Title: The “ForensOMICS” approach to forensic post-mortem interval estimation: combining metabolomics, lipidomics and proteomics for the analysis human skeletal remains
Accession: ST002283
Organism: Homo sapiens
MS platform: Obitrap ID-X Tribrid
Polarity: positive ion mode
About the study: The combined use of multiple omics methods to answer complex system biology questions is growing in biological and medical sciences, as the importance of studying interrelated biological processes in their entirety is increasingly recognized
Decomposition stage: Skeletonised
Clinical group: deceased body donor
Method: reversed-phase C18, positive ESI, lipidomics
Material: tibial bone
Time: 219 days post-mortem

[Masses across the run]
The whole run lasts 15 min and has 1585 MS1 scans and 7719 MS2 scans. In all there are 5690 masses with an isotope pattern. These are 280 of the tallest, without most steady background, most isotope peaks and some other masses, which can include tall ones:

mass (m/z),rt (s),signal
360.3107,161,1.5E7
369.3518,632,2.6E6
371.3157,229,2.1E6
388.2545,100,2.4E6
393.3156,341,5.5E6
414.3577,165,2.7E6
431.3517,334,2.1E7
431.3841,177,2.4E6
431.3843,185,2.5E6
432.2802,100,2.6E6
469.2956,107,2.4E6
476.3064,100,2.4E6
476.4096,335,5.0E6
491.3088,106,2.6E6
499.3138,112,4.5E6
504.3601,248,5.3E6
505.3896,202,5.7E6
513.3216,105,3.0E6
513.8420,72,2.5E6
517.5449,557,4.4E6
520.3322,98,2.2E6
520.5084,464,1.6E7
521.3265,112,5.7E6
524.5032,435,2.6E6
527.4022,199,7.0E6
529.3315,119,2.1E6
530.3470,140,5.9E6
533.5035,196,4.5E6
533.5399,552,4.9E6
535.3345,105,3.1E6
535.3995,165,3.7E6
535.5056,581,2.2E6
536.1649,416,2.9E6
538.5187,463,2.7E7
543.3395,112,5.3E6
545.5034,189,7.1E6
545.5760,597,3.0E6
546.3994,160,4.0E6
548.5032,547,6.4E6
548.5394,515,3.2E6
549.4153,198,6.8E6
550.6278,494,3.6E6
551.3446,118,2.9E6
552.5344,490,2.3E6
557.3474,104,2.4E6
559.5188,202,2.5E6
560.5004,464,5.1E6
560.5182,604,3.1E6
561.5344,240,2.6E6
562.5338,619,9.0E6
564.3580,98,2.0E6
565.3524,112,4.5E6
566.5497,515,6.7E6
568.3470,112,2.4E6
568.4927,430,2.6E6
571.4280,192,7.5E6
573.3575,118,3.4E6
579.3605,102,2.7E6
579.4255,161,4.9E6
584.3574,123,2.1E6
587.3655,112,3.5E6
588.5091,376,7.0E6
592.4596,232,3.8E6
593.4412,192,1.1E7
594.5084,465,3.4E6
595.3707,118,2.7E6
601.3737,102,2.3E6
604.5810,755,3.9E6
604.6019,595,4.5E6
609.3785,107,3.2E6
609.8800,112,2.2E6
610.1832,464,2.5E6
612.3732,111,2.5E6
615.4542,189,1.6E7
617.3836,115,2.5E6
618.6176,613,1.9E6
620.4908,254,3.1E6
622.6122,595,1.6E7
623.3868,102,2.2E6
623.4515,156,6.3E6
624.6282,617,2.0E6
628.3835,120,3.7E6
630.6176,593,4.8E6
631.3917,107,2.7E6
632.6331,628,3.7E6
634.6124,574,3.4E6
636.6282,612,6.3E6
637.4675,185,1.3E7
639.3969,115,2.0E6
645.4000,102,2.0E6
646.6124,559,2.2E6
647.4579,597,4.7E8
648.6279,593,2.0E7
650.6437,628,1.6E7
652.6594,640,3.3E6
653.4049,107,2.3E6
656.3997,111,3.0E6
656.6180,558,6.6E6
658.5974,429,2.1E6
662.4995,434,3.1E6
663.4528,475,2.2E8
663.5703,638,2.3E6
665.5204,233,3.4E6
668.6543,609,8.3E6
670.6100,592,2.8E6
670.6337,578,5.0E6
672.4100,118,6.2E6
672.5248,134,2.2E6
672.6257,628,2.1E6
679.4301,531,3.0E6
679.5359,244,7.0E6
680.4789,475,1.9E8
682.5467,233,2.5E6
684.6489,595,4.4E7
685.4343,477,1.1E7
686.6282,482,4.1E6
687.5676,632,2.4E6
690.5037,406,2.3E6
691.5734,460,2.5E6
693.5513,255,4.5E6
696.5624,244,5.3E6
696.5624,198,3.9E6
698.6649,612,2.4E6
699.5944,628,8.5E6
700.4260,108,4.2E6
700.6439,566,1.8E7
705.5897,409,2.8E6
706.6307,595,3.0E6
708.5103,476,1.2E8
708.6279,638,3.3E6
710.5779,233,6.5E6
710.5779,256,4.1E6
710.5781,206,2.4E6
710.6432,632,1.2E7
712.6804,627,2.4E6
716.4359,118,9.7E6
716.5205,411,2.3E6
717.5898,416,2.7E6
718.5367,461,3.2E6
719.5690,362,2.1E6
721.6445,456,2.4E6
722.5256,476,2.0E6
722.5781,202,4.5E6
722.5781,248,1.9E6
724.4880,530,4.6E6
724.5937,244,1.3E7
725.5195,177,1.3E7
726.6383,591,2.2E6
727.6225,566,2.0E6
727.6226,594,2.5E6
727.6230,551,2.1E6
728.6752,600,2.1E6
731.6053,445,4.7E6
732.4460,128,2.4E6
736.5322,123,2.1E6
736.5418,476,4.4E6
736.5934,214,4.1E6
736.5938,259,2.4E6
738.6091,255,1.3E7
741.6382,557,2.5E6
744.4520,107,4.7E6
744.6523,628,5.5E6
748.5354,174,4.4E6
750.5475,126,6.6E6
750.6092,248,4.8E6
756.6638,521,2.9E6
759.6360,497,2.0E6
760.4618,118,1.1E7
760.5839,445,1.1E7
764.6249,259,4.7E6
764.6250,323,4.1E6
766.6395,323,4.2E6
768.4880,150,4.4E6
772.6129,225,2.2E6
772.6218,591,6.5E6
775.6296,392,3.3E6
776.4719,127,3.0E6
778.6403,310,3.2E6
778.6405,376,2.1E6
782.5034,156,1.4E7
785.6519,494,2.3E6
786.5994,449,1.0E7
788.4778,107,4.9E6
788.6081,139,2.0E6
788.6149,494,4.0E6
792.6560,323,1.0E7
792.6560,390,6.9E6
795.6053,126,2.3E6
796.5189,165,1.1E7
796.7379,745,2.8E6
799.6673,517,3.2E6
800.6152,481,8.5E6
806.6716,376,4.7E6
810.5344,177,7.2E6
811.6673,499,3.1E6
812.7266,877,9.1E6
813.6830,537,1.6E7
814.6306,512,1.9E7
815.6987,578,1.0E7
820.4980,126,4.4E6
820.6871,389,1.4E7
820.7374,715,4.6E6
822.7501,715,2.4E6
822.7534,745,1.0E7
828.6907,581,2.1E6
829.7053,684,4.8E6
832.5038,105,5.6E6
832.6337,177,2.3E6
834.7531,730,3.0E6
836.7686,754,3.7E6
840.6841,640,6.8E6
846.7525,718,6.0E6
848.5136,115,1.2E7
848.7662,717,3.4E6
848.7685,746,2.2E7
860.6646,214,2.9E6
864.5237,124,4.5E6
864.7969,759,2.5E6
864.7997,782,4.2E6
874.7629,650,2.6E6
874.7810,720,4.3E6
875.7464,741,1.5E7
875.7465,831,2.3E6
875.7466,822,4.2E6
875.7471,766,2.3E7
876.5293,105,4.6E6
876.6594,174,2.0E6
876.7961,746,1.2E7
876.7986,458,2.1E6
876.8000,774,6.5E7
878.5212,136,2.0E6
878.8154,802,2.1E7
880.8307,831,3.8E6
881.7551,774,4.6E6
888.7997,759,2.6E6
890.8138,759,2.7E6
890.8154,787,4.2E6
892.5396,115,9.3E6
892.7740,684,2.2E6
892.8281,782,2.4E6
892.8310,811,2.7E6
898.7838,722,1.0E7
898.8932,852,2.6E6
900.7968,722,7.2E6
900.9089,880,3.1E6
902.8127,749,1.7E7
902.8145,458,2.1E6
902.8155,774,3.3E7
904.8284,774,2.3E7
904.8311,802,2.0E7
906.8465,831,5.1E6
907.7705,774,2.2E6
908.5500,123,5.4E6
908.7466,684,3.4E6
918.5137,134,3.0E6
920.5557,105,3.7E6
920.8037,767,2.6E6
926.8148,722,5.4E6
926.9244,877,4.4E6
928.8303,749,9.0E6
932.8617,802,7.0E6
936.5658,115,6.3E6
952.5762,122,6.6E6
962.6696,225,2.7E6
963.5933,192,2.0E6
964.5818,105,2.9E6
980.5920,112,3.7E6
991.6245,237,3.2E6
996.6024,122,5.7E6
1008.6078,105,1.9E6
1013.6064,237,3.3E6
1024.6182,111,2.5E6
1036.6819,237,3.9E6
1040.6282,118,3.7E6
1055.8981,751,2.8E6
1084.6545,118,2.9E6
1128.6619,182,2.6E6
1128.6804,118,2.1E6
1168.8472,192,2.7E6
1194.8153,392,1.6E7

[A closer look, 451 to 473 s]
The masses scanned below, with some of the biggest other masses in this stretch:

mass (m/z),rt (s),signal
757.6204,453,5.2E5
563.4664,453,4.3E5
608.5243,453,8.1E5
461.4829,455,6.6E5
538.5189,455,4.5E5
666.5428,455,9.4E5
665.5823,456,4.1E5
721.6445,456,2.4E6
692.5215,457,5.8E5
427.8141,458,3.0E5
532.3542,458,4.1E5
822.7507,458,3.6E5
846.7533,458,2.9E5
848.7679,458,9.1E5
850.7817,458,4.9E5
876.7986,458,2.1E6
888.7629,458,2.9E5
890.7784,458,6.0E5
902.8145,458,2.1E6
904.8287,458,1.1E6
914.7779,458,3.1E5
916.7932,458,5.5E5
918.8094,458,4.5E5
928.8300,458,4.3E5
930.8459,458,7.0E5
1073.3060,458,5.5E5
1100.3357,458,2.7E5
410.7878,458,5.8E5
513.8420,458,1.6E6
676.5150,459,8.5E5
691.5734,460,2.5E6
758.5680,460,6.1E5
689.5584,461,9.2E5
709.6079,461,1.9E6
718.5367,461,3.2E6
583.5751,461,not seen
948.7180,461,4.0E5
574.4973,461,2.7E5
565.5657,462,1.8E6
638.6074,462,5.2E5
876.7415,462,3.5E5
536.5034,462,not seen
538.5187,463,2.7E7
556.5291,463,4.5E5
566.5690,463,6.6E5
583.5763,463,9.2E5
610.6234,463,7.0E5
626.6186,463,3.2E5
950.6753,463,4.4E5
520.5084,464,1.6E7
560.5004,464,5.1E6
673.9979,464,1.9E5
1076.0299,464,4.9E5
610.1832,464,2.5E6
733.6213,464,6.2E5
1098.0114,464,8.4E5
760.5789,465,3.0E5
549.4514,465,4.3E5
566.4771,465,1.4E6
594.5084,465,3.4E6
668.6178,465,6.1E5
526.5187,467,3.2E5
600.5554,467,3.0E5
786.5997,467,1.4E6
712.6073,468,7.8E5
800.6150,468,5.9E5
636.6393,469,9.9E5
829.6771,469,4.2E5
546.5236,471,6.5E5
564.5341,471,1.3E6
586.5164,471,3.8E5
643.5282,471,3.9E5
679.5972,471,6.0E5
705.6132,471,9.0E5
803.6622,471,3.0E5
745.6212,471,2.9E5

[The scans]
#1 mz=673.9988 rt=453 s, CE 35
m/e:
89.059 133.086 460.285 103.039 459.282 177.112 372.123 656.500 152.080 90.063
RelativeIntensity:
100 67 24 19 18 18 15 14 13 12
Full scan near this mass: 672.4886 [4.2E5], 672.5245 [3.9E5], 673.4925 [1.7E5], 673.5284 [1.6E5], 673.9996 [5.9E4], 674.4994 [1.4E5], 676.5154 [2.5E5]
Low-mass fragments fit 103.039 C4H7O3+, 89.059 C4H9O2+. The spectrum may be mixed.

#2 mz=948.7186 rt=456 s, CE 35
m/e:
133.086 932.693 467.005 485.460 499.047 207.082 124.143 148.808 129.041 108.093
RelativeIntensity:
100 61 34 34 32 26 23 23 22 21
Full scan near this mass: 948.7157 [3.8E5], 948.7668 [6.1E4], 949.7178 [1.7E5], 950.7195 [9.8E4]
Unassigned.

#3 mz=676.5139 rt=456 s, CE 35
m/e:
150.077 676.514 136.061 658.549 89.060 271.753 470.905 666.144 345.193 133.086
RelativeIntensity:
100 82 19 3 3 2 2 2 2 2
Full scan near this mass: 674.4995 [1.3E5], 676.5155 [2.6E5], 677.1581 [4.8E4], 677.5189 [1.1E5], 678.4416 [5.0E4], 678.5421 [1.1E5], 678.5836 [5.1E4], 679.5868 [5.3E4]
Low-mass fragments fit 150.077 C6H8N5+, 136.061 C5H6N5+.

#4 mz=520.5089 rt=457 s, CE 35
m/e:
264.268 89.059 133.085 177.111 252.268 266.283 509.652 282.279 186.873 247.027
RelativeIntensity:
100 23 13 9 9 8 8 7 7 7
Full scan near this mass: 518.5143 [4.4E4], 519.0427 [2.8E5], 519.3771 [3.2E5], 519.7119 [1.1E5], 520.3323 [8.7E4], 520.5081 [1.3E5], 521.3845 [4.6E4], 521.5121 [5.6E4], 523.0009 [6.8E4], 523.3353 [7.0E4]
Composition C34H66NO2+; not identified further.
Peak assignments:
  282.279 = C18H36NO+
  266.283 = C18H36N+
  264.268 = C18H34N+
  252.268 = C17H34N+

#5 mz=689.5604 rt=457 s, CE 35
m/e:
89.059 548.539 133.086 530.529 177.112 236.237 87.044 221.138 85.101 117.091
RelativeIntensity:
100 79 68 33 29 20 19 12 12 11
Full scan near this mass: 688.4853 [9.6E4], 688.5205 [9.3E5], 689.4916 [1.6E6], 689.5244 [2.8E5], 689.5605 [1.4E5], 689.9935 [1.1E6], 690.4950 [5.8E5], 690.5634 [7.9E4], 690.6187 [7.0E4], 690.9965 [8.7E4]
Likely formula C38H77N2O6P ([M+H]+, ion C38H78N2O6P+). Likely class: Organic phosphoric acids and derivatives.
Peak assignments:
  548.539 = C36H70NO2+
  530.529 = C36H68NO+
  236.237 = C16H30N+
  117.091 = C6H13O2+
  87.044 = C4H7O2+
  85.101 = C6H13+

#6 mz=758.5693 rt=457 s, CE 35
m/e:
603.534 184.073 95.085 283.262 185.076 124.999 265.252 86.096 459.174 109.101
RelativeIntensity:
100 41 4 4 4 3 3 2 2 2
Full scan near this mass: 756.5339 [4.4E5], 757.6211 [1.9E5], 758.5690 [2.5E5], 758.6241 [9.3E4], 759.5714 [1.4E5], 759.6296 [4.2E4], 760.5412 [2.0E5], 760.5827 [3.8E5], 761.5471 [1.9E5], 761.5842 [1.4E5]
Composition C42H81NO8P+; not identified further. Likely class: Glycerophospholipids.
Peak assignments:
  603.534 = C39H71O4+
  184.073 = C5H15NO4P+
  95.085 = C7H11+

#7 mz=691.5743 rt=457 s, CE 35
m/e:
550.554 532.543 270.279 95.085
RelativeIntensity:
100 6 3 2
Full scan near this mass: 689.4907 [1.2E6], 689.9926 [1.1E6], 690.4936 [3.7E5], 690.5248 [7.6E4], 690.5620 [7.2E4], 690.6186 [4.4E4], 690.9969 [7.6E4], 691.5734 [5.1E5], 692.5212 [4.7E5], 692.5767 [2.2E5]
Tentatively the lipid PE-Cer 36:0;O2 (C38H79N2O6P, [M+H]+).
Peak assignments:
  550.554 = C36H72NO2+
  532.543 = C36H70NO+

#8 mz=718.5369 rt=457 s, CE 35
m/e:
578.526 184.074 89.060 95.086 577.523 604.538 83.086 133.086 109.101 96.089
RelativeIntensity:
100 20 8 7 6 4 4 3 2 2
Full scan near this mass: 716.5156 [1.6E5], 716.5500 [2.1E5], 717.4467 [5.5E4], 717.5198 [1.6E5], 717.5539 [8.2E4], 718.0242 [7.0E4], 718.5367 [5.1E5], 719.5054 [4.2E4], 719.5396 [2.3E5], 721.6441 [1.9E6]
Composition C39H77NO8P+; not identified further.
Peak assignments:
  578.526 = C33H73NO4P+
  95.086 = C7H11+
  83.086 = C6H11+

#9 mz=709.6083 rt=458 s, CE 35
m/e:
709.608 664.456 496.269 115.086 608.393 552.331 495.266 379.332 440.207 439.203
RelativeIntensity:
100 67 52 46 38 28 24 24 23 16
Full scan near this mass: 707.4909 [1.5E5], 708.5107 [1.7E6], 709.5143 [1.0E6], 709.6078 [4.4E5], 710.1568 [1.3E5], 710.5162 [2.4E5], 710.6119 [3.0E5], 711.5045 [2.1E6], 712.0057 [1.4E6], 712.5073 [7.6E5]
Low-mass fragments fit 115.086 C5H11N2O+. The spectrum may be mixed.

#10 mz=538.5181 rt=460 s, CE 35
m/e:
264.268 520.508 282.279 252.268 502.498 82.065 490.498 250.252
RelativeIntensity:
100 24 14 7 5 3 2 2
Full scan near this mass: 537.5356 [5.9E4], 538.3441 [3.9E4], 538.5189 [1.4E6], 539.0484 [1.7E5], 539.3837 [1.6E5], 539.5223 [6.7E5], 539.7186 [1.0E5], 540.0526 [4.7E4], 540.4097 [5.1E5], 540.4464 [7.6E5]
Cer 18:1;O2/16:0, C34H67NO3, [M+H]+; ceramide by its class-specific fragments.
Peak assignments:
  520.508 = C34H66NO2+
  502.498 = C34H64NO+
  282.279 = C18H36NO+
  264.268 = C18H34N+
  252.268 = C17H34N+

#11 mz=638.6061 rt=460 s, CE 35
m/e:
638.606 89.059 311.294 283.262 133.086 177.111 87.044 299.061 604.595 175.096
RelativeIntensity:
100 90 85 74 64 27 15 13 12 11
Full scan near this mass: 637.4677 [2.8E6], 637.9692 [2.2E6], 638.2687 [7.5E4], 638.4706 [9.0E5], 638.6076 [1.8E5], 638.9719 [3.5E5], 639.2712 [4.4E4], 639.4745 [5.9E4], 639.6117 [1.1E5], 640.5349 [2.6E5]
Composition C40H80NO4+; not identified further. This scan alone may not settle the call. The spectrum may be mixed.
Peak assignments:
  638.606 = C40H80NO4+ precursor
  311.294 = C20H39O2+
  283.262 = C18H35O2+
  175.096 = C8H15O4+
  87.044 = C4H7O2+

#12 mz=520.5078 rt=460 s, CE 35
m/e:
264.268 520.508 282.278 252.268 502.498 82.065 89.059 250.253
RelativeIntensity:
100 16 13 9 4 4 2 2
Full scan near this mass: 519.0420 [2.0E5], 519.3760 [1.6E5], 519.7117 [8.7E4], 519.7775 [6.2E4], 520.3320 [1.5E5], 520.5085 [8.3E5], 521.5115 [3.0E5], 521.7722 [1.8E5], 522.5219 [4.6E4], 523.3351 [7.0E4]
Appears at about the same time as scan 10, and together they fit one molecule, C34H67NO3, as [M+H]+ there and [M+H-H2O]+ here. The ion is then C34H66NO2+.
Peak assignments:
  520.508 = C34H66NO2+ precursor
  502.498 = C34H64NO+
  282.278 = C18H36NO+
  264.268 = C18H34N+
  252.268 = C17H34N+

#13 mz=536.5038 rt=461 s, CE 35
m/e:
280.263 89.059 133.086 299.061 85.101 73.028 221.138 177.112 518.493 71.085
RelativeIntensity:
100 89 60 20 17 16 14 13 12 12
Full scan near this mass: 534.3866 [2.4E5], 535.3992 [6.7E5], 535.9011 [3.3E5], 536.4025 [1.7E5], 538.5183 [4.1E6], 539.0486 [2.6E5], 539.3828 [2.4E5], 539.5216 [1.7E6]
Precursor loses H2O to 518.493. Low-mass fragments fit 89.059 C4H9O2+, 85.101 C6H13+, 73.028 C3H5O2+, 71.085 C5H11+.

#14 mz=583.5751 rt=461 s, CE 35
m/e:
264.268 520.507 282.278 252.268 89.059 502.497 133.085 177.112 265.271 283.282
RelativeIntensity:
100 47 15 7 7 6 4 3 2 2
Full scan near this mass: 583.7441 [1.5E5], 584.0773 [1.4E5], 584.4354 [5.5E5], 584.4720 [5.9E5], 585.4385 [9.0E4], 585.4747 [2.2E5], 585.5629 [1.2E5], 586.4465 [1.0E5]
Tentatively the lipid Cer 36:1;O2 (C36H71NO3, [M+NH4]+).
Peak assignments:
  520.507 = C34H66NO2+
  502.497 = C34H64NO+
  282.278 = C18H36NO+
  264.268 = C18H34N+
  252.268 = C17H34N+

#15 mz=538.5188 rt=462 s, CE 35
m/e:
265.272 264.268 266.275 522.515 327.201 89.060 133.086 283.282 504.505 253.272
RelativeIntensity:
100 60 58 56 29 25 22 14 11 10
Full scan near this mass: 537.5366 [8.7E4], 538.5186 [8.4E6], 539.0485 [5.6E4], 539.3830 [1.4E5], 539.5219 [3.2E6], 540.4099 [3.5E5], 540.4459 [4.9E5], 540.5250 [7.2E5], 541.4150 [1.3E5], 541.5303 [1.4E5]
ceramide; Cer 18:1;O2/16:0; C34H67NO3; [M+H]+.
Peak assignments:
  264.268 = C18H34N+

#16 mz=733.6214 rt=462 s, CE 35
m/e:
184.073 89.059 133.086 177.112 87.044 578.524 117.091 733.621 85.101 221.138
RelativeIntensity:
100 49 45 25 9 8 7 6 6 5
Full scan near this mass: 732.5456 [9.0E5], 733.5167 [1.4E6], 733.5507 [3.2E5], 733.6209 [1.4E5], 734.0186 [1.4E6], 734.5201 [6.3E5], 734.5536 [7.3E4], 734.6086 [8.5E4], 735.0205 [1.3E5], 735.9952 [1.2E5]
Likely formula C41H85N2O6P ([M+H]+, ion C41H86N2O6P+). Likely class: Sphingolipids. This scan alone may not settle the call. The spectrum may be mixed.
Peak assignments:
  733.621 = C41H86N2O6P+ precursor
  578.524 = C33H73NO4P+
  184.073 = C5H15NO4P+
  117.091 = C6H13O2+
  87.044 = C4H7O2+
  85.101 = C6H13+

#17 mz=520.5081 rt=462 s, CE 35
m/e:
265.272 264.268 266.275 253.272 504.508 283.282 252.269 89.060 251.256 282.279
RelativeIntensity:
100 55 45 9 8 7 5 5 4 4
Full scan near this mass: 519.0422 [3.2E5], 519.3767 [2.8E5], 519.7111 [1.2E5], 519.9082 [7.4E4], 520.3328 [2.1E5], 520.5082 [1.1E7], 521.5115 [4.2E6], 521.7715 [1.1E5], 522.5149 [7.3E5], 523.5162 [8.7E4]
Appears at about the same time as scan 10, and together they fit one molecule, C34H67NO3, as [M+H]+ there and [M+H-H2O]+ here. So this ion is probably C34H66NO2+.

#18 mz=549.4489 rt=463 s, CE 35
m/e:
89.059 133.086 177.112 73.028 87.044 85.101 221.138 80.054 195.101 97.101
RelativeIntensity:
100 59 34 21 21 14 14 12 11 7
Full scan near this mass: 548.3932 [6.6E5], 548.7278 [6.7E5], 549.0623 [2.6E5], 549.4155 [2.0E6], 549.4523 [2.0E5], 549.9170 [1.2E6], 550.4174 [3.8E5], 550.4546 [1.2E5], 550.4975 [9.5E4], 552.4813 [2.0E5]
Low-mass fragments fit 97.101 C7H13+, 89.059 C4H9O2+, 87.044 C4H7O2+, 85.101 C6H13+, 73.028 C3H5O2+. The spectrum may be mixed.

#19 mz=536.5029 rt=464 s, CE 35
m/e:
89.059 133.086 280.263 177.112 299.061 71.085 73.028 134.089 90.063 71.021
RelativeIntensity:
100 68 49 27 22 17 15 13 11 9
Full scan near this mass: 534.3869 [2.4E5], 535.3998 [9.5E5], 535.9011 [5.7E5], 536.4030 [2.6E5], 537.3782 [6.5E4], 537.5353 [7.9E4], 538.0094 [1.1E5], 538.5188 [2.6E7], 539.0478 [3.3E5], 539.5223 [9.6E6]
Tentative composition C34H66NO3+. The call may need more than this one scan.
Peak assignments:
  280.263 = C18H34NO+
  73.028 = C3H5O2+
  71.085 = C5H11+

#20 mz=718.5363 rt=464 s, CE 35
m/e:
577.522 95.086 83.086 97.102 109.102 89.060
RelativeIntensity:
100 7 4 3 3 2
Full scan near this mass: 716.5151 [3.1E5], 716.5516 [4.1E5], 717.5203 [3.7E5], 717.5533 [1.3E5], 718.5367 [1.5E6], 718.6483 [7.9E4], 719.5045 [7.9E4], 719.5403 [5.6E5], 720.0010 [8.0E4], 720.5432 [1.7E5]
Composition C39H77NO8P+; not identified further. This scan alone may not settle the call.

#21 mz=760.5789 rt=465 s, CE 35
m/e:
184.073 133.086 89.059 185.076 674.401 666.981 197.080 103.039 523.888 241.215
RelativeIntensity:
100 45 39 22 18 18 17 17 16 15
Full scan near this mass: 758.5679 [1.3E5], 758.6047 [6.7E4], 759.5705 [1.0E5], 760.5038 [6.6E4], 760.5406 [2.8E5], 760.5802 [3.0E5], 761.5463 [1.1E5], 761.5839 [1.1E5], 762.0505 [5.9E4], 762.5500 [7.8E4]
Low-mass fragments fit 103.039 C4H7O3+, 89.059 C4H9O2+. The spectrum may be mixed.

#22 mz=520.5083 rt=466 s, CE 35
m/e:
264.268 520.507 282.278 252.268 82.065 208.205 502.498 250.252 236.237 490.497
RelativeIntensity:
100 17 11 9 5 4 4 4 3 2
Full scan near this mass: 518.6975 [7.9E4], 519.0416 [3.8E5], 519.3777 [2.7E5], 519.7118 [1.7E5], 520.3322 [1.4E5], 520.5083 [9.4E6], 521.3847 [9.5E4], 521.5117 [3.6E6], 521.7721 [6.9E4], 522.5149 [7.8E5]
Elutes with scan 10, and the two masses fit one molecule, C34H67NO3, as [M+H]+ there and [M+H-H2O]+ here. The ion is then C34H66NO2+.
Peak assignments:
  520.507 = C34H66NO2+ precursor
  282.278 = C18H36NO+
  264.268 = C18H34N+
  252.268 = C17H34N+
  82.065 = C5H8N+

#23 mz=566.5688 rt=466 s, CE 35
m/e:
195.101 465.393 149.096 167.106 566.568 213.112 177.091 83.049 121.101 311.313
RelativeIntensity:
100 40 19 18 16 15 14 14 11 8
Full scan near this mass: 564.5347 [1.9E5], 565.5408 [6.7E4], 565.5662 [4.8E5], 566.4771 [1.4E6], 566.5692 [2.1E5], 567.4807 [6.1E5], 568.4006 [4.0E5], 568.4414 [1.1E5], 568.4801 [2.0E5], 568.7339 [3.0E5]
Composition C36H73N2O2+; not identified further. What was isolated is the M+1 isotope of that ion. The spectrum may be mixed.

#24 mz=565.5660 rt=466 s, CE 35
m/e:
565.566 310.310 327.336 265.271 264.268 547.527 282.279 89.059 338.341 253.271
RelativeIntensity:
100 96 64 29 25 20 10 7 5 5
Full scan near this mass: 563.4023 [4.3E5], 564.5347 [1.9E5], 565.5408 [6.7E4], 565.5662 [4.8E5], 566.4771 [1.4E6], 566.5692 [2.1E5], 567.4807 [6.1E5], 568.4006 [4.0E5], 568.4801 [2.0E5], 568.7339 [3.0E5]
Likely formula C36H72N2O2 ([M+H]+, ion C36H73N2O2+).
Chance of each structure for C36H72N2O2 [M+H]+:
  N-[4-(hexadecanoylamino)butyl]hexadecanamide, CCCCCCCCCCCCCCCC(=O)NCCCCNC(=O)CCCCCCCCCCCCCCC: 0.45
  N-[2-(hexadecanoylamino)ethyl]octadecanamide, CCCCCCCCCCCCCCCCCC(=O)NCCNC(=O)CCCCCCCCCCCCCCC: 0.05
  not listed: 0.50
Peak assignments:
  565.566 = C36H73N2O2+ precursor
  338.341 = C22H44NO+
  327.336 = C20H43N2O+
  310.310 = C20H40NO+
  282.279 = C18H36NO+
  264.268 = C18H34N+

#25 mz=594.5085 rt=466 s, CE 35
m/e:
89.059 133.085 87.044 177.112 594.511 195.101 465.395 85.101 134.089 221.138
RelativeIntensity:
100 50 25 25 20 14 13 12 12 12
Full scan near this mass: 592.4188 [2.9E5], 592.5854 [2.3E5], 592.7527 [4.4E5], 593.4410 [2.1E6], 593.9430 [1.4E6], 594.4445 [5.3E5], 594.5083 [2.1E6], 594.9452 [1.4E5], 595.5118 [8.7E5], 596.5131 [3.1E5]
Low-mass fragments fit 89.059 C4H9O2+, 87.044 C4H7O2+, 85.101 C6H13+.

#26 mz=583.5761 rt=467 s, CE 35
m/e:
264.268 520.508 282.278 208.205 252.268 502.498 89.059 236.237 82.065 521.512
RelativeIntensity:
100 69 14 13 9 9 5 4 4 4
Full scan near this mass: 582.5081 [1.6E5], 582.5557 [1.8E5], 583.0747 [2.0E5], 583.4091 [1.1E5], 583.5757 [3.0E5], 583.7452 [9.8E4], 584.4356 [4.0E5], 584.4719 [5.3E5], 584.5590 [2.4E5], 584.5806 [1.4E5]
Tentatively the lipid Cer 36:1;O2 (C36H71NO3, [M+NH4]+). The spectrum may be mixed.
Peak assignments:
  520.508 = C34H66NO2+
  502.498 = C34H64NO+
  282.278 = C18H36NO+
  264.268 = C18H34N+
  252.268 = C17H34N+
  236.237 = C16H30N+
  208.205 = C14H26N+

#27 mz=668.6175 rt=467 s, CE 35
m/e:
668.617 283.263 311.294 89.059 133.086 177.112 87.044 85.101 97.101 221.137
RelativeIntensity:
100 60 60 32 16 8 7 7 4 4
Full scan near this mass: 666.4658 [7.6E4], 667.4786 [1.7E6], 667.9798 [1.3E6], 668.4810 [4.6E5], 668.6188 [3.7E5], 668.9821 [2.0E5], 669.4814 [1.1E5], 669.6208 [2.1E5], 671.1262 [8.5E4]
Tentative composition C41H82NO5+. The spectrum may be mixed.
Peak assignments:
  668.617 = C41H82NO5+ precursor
  311.294 = C20H39O2+
  283.263 = C18H35O2+
  97.101 = C7H13+
  87.044 = C4H7O2+
  85.101 = C6H13+

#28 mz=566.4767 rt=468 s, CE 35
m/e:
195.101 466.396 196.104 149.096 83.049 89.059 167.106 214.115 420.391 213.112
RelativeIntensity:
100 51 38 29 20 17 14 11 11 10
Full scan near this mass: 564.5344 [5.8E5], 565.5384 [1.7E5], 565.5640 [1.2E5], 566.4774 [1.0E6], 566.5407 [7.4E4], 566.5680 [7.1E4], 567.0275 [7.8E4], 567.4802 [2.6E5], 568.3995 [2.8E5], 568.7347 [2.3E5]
Tentative composition C34H64NO5+. This scan alone may not settle the call.
Peak assignments:
  213.112 = C11H17O4+
  195.101 = C11H15O3+
  167.106 = C10H15O2+
  149.096 = C10H13O+
  83.049 = C5H7O+

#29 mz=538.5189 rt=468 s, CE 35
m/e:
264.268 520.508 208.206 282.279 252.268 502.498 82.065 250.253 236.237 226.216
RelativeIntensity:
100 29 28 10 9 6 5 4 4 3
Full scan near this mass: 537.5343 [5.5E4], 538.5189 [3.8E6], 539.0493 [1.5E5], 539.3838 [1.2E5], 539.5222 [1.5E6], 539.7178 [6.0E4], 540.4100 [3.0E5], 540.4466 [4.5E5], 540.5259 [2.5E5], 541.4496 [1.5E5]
Lipid: Cer 18:1;O2/16:0 (C34H67NO3, [M+H]+).
Peak assignments:
  520.508 = C34H66NO2+
  502.498 = C34H64NO+
  282.279 = C18H36NO+
  264.268 = C18H34N+
  252.268 = C17H34N+
  250.253 = C17H32N+
  208.206 = C14H26N+
  82.065 = C5H8N+

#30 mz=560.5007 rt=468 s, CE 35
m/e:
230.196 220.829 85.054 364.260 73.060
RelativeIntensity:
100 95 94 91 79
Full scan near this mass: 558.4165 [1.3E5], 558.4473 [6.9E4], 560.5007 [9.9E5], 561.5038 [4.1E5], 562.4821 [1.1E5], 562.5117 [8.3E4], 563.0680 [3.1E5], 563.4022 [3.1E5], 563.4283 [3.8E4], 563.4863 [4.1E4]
Comes out with scan 10, and the two masses fit one molecule, C34H67NO3, as [M+H]+ there and [M+Na]+ here. That would make the ion C34H67NNaO3+.

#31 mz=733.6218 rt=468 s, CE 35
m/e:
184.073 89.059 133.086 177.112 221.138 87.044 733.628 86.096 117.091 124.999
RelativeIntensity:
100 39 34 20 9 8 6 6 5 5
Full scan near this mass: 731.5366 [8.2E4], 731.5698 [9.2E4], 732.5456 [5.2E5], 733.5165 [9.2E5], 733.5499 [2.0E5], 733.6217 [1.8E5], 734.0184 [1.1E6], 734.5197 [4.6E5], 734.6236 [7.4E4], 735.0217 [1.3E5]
Likely formula C41H85N2O6P ([M+H]+, ion C41H86N2O6P+). Likely class: Sphingolipids. This scan alone may not settle the call. The spectrum may be mixed.
Peak assignments:
  733.628 = C41H86N2O6P+ precursor
  184.073 = C5H15NO4P+
  124.999 = C2H6O4P+
  117.091 = C6H13O2+
  87.044 = C4H7O2+
  86.096 = C5H12N+

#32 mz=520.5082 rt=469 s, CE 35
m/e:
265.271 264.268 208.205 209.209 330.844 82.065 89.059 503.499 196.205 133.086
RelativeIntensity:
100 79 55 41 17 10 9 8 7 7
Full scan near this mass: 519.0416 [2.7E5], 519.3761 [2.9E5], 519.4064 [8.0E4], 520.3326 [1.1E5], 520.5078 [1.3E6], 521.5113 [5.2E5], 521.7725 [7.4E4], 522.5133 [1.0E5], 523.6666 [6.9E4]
Elutes with scan 10, and together they fit one molecule, C34H67NO3, as [M+H]+ there and [M+H-H2O]+ here. The ion is then C34H66NO2+.

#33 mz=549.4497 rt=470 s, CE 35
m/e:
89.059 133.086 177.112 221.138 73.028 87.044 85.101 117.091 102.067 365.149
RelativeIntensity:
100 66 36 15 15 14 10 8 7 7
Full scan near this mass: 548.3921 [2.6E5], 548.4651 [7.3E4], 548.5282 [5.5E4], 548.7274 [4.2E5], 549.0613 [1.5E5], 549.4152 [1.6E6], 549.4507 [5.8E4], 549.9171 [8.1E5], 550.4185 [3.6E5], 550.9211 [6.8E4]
Tentative composition C34H61O5+. Another ion of the same compound would help confirm this. The spectrum may be mixed.
Peak assignments:
  117.091 = C6H13O2+
  87.044 = C4H7O2+
  85.101 = C6H13+
  73.028 = C3H5O2+

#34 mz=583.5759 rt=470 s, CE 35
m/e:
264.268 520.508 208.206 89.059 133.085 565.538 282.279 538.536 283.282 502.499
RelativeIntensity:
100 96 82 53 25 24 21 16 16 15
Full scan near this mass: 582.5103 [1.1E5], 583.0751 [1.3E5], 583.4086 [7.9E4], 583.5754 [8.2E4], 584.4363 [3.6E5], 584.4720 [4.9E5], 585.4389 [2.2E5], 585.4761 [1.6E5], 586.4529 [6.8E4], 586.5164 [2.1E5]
Tentatively the lipid Cer 36:1;O2 (C36H71NO3, [M+NH4]+). The spectrum may be mixed.
Peak assignments:
  520.508 = C34H66NO2+
  282.279 = C18H36NO+
  264.268 = C18H34N+
  208.206 = C14H26N+

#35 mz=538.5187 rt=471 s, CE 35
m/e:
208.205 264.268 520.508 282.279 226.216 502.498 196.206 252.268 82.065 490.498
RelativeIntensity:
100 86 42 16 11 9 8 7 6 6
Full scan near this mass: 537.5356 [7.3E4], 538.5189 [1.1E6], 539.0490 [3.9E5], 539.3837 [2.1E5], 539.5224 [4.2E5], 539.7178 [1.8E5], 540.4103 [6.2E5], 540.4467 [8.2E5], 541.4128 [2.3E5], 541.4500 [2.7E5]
Fragments are those of a ceramide. Mass fits Cer 34:1;O2, C34H67NO3, as [M+H]+.
Peak assignments:
  520.508 = C34H66NO2+
  502.498 = C34H64NO+
  490.498 = C33H64NO+
  282.279 = C18H36NO+
  264.268 = C18H34N+
  252.268 = C17H34N+
  226.216 = C14H28NO+
  208.205 = C14H26N+
  196.206 = C13H26N+
  82.065 = C5H8N+

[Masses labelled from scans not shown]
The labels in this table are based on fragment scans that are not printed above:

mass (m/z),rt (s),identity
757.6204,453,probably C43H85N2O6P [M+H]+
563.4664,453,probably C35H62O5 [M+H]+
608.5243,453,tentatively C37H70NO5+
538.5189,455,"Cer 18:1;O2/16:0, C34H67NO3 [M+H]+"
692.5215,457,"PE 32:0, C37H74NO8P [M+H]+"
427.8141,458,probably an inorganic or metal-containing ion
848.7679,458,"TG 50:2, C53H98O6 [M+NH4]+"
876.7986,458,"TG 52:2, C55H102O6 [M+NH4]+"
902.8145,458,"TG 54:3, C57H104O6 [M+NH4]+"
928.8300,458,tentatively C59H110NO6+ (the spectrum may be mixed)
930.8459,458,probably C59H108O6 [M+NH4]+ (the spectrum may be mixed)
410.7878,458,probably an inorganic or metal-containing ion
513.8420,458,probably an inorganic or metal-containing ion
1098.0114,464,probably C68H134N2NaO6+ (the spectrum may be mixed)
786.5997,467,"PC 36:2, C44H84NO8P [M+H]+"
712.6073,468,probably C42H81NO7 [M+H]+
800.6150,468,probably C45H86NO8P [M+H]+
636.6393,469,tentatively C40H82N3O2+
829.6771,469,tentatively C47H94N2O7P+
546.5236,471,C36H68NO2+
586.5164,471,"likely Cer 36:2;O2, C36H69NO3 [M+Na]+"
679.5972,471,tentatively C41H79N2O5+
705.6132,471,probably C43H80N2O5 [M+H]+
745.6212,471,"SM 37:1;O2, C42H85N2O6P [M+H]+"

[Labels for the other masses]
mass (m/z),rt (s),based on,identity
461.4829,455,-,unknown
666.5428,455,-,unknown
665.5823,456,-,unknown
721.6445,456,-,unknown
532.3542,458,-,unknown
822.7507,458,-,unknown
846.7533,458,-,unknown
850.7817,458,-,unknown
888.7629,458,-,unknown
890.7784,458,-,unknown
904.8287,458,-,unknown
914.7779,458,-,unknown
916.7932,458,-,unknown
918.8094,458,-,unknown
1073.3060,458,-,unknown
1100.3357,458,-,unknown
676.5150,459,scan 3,unknown
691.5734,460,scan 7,"tentatively PE-Cer 36:0;O2, C38H79N2O6P [M+H]+"
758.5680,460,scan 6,C42H81NO8P+
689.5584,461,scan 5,probably C38H77N2O6P [M+H]+
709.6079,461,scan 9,unknown
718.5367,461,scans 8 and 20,C39H77NO8P+
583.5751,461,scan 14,"tentatively Cer 36:1;O2, C36H71NO3 [M+NH4]+ (not in the survey scan, so doubtful)"
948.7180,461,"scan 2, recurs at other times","unknown (perhaps background, or a peak's tail)"
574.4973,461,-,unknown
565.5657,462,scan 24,probably C36H72N2O2 [M+H]+
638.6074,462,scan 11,probably C40H80NO4+ (the spectrum may be mixed)
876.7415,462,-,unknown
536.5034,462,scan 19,"tentatively C34H66NO3+ (not in the survey scan, so doubtful)"
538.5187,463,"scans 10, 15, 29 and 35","Cer 18:1;O2/16:0, C34H67NO3 [M+H]+"
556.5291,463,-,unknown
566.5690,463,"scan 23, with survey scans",probably an isotope peak of 565.5657
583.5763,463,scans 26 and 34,"tentatively Cer 36:1;O2, C36H71NO3 [M+NH4]+ (the spectrum may be mixed)"
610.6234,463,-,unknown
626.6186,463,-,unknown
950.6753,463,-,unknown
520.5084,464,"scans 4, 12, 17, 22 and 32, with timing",probably [M+H-H2O]+ of the molecule that gives 538.5187 (Cer 18:1;O2/16:0)
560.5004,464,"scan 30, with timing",probably [M+Na]+ of the molecule that gives 538.5187 (Cer 18:1;O2/16:0)
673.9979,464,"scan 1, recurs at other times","unknown (perhaps background, or a peak's tail)"
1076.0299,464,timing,probably [2M+H]+ of the molecule that gives 538.5187 (Cer 18:1;O2/16:0)
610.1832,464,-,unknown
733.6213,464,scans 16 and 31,probably C41H85N2O6P [M+H]+ (the spectrum may be mixed)
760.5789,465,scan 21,unknown
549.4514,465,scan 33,tentatively C34H61O5+ (the spectrum may be mixed)
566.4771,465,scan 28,tentatively C34H64NO5+
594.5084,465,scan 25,unknown
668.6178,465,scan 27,tentatively C41H82NO5+ (the spectrum may be mixed)
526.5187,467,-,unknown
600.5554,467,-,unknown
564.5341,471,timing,probably [M+H]+ of the molecule that gives 586.5164 (likely Cer 36:2;O2)
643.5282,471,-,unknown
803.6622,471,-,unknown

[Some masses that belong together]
- At 463 s, 4 masses probably come from one molecule, Cer 18:1;O2/16:0 (C34H67NO3): 538.5187 [M+H]+, 560.5004 [M+Na]+, 520.5084 [M+H-H2O]+ and 1076.0299 [2M+H]+.
- At 471 s, 2 masses probably come from one molecule, likely Cer 36:2;O2 (C36H69NO3): 586.5164 [M+Na]+ and 564.5341 [M+H]+.